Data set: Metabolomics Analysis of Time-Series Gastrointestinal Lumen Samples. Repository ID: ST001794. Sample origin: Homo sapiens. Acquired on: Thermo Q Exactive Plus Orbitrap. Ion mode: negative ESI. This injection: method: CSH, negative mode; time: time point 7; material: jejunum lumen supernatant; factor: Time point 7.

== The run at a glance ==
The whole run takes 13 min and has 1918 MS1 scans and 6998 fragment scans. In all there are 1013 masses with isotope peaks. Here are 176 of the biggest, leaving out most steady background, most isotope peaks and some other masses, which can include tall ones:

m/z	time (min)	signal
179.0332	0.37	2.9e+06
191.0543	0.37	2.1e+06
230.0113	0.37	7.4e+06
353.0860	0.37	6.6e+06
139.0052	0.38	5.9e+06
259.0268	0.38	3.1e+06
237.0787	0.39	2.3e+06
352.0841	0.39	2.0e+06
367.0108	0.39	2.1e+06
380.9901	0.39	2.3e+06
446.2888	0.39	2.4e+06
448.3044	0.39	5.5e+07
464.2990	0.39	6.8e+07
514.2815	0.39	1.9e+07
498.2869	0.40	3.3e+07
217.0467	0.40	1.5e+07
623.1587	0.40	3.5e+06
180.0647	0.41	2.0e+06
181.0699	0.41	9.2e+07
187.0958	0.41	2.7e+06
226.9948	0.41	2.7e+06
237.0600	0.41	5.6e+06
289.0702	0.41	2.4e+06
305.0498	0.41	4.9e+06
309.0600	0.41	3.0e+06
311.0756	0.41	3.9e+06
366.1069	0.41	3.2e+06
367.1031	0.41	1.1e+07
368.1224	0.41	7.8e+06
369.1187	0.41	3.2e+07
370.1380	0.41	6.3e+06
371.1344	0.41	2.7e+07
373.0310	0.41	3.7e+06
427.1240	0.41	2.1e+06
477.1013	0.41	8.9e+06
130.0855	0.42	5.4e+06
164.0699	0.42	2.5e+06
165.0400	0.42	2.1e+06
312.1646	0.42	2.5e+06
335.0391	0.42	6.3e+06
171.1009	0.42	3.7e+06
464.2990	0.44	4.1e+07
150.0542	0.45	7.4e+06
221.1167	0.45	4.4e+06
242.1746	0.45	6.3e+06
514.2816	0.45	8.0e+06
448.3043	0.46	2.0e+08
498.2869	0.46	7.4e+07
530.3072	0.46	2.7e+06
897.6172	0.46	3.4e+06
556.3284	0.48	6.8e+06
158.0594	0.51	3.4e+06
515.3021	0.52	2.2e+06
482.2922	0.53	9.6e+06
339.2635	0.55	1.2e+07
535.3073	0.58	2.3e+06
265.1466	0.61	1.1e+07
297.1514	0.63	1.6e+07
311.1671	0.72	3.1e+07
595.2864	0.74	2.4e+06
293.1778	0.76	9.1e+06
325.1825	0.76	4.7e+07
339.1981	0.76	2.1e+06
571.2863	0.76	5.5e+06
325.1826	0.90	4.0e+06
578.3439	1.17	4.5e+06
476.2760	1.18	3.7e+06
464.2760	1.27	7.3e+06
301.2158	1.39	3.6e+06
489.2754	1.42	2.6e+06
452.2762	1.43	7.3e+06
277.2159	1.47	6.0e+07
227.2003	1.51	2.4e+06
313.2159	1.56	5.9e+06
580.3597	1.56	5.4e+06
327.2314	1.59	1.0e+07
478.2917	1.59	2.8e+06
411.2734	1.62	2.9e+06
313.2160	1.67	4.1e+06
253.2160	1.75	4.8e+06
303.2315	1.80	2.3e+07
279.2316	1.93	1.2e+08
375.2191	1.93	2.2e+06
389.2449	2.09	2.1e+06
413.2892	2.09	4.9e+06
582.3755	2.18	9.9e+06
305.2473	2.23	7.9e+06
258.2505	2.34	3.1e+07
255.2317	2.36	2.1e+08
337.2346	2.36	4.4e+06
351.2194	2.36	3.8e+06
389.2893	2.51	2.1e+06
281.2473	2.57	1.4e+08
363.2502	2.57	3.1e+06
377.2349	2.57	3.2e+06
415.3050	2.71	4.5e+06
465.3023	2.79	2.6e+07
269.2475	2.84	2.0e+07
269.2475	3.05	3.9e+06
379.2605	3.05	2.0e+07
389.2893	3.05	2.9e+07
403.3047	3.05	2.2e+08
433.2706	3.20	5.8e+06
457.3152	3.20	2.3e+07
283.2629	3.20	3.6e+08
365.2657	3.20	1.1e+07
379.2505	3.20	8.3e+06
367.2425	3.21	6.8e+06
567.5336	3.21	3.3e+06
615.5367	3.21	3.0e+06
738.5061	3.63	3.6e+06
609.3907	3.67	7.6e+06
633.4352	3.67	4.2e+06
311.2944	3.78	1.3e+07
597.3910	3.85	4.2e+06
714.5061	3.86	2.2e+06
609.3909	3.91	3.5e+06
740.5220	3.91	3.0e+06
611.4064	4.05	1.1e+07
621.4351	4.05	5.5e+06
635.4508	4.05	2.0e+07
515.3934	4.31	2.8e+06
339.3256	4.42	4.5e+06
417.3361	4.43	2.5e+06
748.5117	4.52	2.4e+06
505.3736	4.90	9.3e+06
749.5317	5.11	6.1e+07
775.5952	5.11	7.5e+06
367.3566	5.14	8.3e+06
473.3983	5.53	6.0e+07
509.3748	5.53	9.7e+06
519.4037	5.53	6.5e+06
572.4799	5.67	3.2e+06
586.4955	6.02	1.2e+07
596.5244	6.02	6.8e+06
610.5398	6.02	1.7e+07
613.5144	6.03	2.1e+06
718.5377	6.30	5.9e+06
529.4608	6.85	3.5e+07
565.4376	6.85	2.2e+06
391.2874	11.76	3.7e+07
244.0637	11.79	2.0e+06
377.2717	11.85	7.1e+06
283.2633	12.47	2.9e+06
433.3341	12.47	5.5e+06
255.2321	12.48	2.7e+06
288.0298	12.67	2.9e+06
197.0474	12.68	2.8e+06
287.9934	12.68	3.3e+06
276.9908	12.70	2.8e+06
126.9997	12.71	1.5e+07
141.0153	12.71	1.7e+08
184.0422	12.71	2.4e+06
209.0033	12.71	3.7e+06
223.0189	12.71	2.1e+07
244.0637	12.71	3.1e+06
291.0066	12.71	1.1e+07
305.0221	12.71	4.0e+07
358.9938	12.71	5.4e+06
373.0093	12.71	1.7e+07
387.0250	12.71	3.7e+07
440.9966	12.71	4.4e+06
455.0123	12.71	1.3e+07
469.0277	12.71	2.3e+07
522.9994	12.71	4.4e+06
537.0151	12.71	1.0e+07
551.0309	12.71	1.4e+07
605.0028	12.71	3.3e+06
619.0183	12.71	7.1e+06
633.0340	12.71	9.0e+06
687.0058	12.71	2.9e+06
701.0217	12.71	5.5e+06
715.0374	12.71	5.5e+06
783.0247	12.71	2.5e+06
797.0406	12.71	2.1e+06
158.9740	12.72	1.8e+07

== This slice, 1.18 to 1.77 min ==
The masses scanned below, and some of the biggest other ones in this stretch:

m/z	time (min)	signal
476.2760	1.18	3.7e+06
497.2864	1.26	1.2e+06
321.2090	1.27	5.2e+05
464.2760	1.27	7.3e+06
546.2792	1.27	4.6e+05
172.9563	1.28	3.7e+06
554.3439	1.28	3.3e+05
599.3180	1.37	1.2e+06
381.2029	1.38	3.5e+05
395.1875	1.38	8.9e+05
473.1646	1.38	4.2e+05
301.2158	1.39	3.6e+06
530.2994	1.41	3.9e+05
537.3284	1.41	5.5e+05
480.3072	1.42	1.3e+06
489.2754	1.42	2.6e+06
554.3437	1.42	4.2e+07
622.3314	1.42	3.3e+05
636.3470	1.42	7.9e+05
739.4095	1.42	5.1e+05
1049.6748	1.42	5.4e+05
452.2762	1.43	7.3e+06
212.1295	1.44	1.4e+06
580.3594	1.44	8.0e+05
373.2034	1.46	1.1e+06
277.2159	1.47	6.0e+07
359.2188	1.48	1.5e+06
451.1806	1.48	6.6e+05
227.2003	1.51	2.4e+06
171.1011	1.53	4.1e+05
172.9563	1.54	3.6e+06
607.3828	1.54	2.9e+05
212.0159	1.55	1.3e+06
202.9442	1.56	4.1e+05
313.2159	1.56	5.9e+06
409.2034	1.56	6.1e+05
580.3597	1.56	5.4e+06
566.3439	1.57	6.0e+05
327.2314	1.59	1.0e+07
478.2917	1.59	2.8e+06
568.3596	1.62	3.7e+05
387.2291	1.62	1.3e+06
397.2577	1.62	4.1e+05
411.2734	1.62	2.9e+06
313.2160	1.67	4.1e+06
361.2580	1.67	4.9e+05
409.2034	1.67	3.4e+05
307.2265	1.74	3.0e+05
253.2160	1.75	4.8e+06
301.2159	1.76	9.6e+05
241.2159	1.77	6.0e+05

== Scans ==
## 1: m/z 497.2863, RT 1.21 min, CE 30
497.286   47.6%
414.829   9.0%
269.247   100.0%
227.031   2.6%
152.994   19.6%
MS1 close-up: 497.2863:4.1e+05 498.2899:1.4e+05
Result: Level 3: LPG 17:0 | C23H47O9P | [M-H]-. Branching and the place of the chain on the backbone are not determined.
Peak formulas, by exact mass:
497.286: C23H46O9P- (precursor)
269.247: C17H33O2-
152.994: C3H6O5P-

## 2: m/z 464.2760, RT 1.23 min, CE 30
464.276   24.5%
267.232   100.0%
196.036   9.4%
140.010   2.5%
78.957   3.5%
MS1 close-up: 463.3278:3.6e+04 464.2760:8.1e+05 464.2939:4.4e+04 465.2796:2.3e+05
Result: Lipid: LPE 17:1 (C22H44NO7P, [M-H]-). The chain is known only by its carbons and double bonds.
Peak formulas, by exact mass:
464.276: C22H43NO7P- (precursor)
267.232: C17H31O2- loss of C5H12NO5P
196.036: C5H11NO5P-

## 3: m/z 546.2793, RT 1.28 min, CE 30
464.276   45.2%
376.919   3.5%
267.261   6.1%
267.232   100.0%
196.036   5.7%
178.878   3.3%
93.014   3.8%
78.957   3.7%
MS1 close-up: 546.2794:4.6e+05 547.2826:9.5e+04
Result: Comes out with scan 2, and together they fit one molecule, C22H44NO7P, as [M-H]- there and [M-H+CH3COONa]- here. From this scan alone: Ranked ion formulas (unconfirmed): C28H40N3O8-, score 0.17.

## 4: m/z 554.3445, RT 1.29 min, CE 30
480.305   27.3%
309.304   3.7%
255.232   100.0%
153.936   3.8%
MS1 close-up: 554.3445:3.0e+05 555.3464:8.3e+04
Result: The ion is C26H53NO9P-.
Peak formulas, by exact mass:
480.305: C23H47NO7P- loss of C3H6O2
255.232: C16H31O2-

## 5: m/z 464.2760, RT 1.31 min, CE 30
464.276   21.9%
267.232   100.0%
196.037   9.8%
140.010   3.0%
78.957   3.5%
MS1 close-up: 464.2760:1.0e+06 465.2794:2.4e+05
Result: Fragments are those of a lysophosphatidylethanolamine. Mass fits LPE 17:1, C22H44NO7P, as [M-H]-. The chain is known only by its carbons and double bonds.
Peak formulas, by exact mass:
464.276: C22H43NO7P- (precursor)
267.232: C17H31O2- loss of C5H12NO5P
196.037: C5H11NO5P-

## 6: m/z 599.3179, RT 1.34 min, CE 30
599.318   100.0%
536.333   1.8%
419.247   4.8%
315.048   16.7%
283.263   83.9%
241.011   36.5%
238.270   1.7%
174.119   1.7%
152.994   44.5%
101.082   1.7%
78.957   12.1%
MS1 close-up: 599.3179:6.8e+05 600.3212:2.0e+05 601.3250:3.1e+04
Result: LPI 18:0, C27H53O12P, [M-H]-; lysophosphatidylinositol by its class-specific fragments. Branching and the place of the chain on the backbone are not determined.
Peak formulas, by exact mass:
599.318: C27H52O12P- (precursor)
283.263: C18H35O2-
241.011: C6H10O8P-
152.994: C3H6O5P-

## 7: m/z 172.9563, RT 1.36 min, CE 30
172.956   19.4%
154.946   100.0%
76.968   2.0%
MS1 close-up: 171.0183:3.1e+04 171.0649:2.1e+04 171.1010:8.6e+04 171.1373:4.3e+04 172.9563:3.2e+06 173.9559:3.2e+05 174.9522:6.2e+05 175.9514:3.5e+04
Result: The ion is C7H3Cl2O-. Possibly formed in the source.

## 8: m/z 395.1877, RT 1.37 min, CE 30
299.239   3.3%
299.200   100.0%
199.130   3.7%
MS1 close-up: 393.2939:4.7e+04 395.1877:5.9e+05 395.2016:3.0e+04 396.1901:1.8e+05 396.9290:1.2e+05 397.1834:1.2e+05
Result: Tentative composition C21H31O5S-.
Peak formulas, by exact mass:
299.200: C20H27O2- loss of CH4O3S

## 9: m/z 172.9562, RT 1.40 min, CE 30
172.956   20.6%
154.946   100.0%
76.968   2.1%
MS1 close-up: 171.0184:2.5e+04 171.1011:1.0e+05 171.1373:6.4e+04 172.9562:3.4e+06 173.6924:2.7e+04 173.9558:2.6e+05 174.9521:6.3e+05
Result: The ion is C7H3Cl2O-. Possibly formed in the source.

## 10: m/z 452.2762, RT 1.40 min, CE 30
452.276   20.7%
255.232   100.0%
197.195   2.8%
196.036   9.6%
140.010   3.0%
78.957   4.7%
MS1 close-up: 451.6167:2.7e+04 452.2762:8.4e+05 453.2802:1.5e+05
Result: LPE 16:0, C21H44NO7P, [M-H]-; lysophosphatidylethanolamine by its class-specific fragments. The spectrum gives chain length, not branching or attachment site.
Peak formulas, by exact mass:
452.276: C21H43NO7P- (precursor)
255.232: C16H31O2- loss of C5H12NO5P
196.036: C5H11NO5P-

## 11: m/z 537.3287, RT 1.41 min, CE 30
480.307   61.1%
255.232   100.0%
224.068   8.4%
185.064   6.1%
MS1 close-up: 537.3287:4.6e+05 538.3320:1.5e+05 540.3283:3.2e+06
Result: Likely formula C25H51N2O8P ([M-H]-, ion C25H50N2O8P-). Likely class: Glycerophospholipids.
Ranked candidates for C25H51N2O8P [M-H]-:
CCCCCCCCCCCCCCCC(=O)OCC(COP(=O)(O)OCCN(C)C)OC(=O)NC (in silico): 15%
none of these: 85%
Peak formulas, by exact mass:
480.307: C23H47NO7P- loss of C2H3NO
255.232: C16H31O2-
224.068: C7H15NO5P-

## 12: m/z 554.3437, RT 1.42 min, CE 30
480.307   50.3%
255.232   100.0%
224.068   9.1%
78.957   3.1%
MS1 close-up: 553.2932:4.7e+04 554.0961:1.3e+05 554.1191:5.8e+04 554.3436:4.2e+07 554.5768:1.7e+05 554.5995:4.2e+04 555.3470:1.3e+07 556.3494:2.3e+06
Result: Probably LPC 16:0, C24H50NO7P, as [M+CH3COO]-.
Peak formulas, by exact mass:
480.307: C23H47NO7P- loss of C3H6O2
255.232: C16H31O2-
224.068: C7H15NO5P-

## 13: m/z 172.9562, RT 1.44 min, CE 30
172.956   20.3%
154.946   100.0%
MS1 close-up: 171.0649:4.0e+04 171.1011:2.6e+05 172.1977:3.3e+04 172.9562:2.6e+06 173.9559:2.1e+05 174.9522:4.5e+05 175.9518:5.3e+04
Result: The ion is C7H3Cl2O-. Possibly formed in the source.

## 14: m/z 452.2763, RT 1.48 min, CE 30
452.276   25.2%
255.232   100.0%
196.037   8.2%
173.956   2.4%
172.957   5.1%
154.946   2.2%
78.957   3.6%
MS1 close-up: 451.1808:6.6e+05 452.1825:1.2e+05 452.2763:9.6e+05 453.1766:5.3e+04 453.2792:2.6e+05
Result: Level 3: LPE 16:0 | C21H44NO7P | [M-H]-.
Peak formulas, by exact mass:
452.276: C21H43NO7P- (precursor)
255.232: C16H31O2- loss of C5H12NO5P
196.037: C5H11NO5P-

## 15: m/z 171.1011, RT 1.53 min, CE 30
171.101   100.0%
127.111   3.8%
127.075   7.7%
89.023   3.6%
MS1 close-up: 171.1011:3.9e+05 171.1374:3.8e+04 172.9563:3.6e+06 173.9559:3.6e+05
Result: Tentative composition C9H15O3-.
Peak formulas, by exact mass:
171.101: C9H15O3- (precursor)
127.111: C8H15O- loss of CO2
127.075: C7H11O2- loss of C2H4O

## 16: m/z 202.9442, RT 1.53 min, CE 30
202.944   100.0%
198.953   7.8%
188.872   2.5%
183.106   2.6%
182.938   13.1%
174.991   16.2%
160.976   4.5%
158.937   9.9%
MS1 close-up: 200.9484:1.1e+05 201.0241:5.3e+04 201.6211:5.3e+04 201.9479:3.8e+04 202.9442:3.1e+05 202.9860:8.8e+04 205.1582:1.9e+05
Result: Likely inorganic or metal-containing ion.

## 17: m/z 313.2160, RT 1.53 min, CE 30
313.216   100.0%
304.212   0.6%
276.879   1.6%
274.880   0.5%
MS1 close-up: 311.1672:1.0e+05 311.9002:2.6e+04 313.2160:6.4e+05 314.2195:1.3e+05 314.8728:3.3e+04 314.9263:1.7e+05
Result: Tentative composition C21H29O2-. A better scan would help confirm this.

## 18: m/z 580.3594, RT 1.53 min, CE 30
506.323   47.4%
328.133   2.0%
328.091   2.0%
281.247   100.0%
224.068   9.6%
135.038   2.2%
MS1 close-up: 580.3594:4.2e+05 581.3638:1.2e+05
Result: Tentatively the lipid LPC 18:1 (C26H52NO7P, [M+CH3COO]-).
Peak formulas, by exact mass:
506.323: C25H49NO7P- loss of C3H6O2
281.247: C18H33O2-
224.068: C7H15NO5P-

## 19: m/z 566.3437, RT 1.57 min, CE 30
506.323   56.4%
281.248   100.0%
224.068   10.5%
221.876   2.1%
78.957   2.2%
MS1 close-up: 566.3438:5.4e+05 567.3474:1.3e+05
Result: Comes out with scan 18, and the two masses fit one molecule, C26H52NO7P, as [M+CH3COO]- there and [M+HCOO]- here. LPC 18:1, C26H52NO7P, [M+HCOO]-; lysophosphatidylcholine by its class-specific fragments. The chain is known only by its carbons and double bonds.
Peak formulas, by exact mass:
506.323: C25H49NO7P- loss of C2H4O2
281.248: C18H33O2-
224.068: C7H15NO5P-

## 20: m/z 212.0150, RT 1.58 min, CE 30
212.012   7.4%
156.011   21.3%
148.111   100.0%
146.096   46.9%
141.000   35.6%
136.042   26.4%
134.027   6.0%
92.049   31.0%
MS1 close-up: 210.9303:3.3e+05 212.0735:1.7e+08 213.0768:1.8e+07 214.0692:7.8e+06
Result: Unknown. The spectrum may be mixed.

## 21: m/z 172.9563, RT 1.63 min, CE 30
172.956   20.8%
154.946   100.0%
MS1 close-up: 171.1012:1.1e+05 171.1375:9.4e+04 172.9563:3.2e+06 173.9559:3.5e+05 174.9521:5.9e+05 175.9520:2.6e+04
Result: The ion is C7H3Cl2O-. Possibly formed in the source.

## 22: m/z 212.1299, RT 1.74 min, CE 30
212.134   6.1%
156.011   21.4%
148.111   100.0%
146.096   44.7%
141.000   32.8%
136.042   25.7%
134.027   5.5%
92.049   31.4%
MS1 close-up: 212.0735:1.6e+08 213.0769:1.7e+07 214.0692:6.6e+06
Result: Unknown. The spectrum may be mixed.

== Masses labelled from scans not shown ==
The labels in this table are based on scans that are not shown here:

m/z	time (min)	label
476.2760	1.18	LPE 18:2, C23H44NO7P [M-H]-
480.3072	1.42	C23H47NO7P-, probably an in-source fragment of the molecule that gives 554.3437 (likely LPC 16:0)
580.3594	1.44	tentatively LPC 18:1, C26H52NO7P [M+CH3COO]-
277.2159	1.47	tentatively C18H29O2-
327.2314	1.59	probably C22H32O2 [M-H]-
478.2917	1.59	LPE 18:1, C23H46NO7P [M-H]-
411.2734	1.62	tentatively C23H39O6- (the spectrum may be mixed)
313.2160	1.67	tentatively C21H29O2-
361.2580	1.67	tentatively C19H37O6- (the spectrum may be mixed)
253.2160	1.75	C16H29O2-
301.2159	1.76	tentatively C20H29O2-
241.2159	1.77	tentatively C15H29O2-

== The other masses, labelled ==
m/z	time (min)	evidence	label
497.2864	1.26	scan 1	LPG 17:0, C23H47O9P [M-H]-
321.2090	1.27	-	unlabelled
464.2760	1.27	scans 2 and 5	LPE 17:1, C22H44NO7P [M-H]-
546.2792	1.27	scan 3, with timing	probably [M-H+CH3COONa]- of the molecule that gives 464.2760 (LPE 17:1)
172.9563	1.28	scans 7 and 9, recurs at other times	probably C7H3Cl2O- (perhaps background, or a peak's tail)
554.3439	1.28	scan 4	C26H53NO9P-
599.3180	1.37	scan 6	LPI 18:0, C27H53O12P [M-H]-
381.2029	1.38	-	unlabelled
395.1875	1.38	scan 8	tentatively C21H31O5S-
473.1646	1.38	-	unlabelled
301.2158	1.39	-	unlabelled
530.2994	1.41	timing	probably [M+Cl]- of the molecule that gives 554.3437 (likely LPC 16:0)
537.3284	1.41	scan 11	probably C25H51N2O8P [M-H]-
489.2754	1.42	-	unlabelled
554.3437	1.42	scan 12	likely LPC 16:0, C24H50NO7P [M+CH3COO]-
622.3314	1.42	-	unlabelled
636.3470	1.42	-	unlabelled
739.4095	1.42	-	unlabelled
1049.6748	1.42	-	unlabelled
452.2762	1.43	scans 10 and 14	LPE 16:0, C21H44NO7P [M-H]-
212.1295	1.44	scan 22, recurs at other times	unlabelled (perhaps background, or a peak's tail)
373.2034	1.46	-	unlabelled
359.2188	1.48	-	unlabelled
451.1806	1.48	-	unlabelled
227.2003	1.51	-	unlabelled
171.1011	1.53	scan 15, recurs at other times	tentatively C9H15O3- (perhaps background, or a peak's tail)
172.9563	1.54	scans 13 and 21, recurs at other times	probably C7H3Cl2O- (perhaps background, or a peak's tail)
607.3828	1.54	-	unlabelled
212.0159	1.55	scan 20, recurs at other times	unlabelled (perhaps background, or a peak's tail)
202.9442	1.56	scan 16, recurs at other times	probably an inorganic or metal-containing ion (perhaps background, or a peak's tail)
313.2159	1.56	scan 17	tentatively C21H29O2-
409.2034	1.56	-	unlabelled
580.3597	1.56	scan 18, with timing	probably [M+CH3COO]- of the molecule that gives 566.3439 (LPC 18:1)
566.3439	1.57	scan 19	LPC 18:1, C26H52NO7P [M+HCOO]-
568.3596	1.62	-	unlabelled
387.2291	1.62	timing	probably [M+Cl]- of the molecule that gives 411.2734 (tentatively C21H36O4)
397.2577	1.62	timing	probably [M+HCOO]- of the molecule that gives 411.2734 (tentatively C21H36O4)
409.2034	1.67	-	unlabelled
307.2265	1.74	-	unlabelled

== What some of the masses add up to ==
- At 1.27 min, 2 masses probably come from one molecule, LPE 17:1 (C22H44NO7P): 464.2760 [M-H]- and 546.2792 [M-H+CH3COONa]-.
- At 1.42 min, 3 masses probably come from one molecule, likely LPC 16:0 (C24H50NO7P): 554.3437 [M+CH3COO]-, 530.2994 [M+Cl]- and 480.3072 fragment.
- At 1.57 min, 2 masses probably come from one molecule, LPC 18:1 (C26H52NO7P): 566.3439 [M+HCOO]- and 580.3597 [M+CH3COO]-.
- At 1.62 min, 3 masses probably come from one molecule, C21H36O4: 411.2734 [M+CH3COO]-, 397.2577 [M+HCOO]- and 387.2291 [M+Cl]-.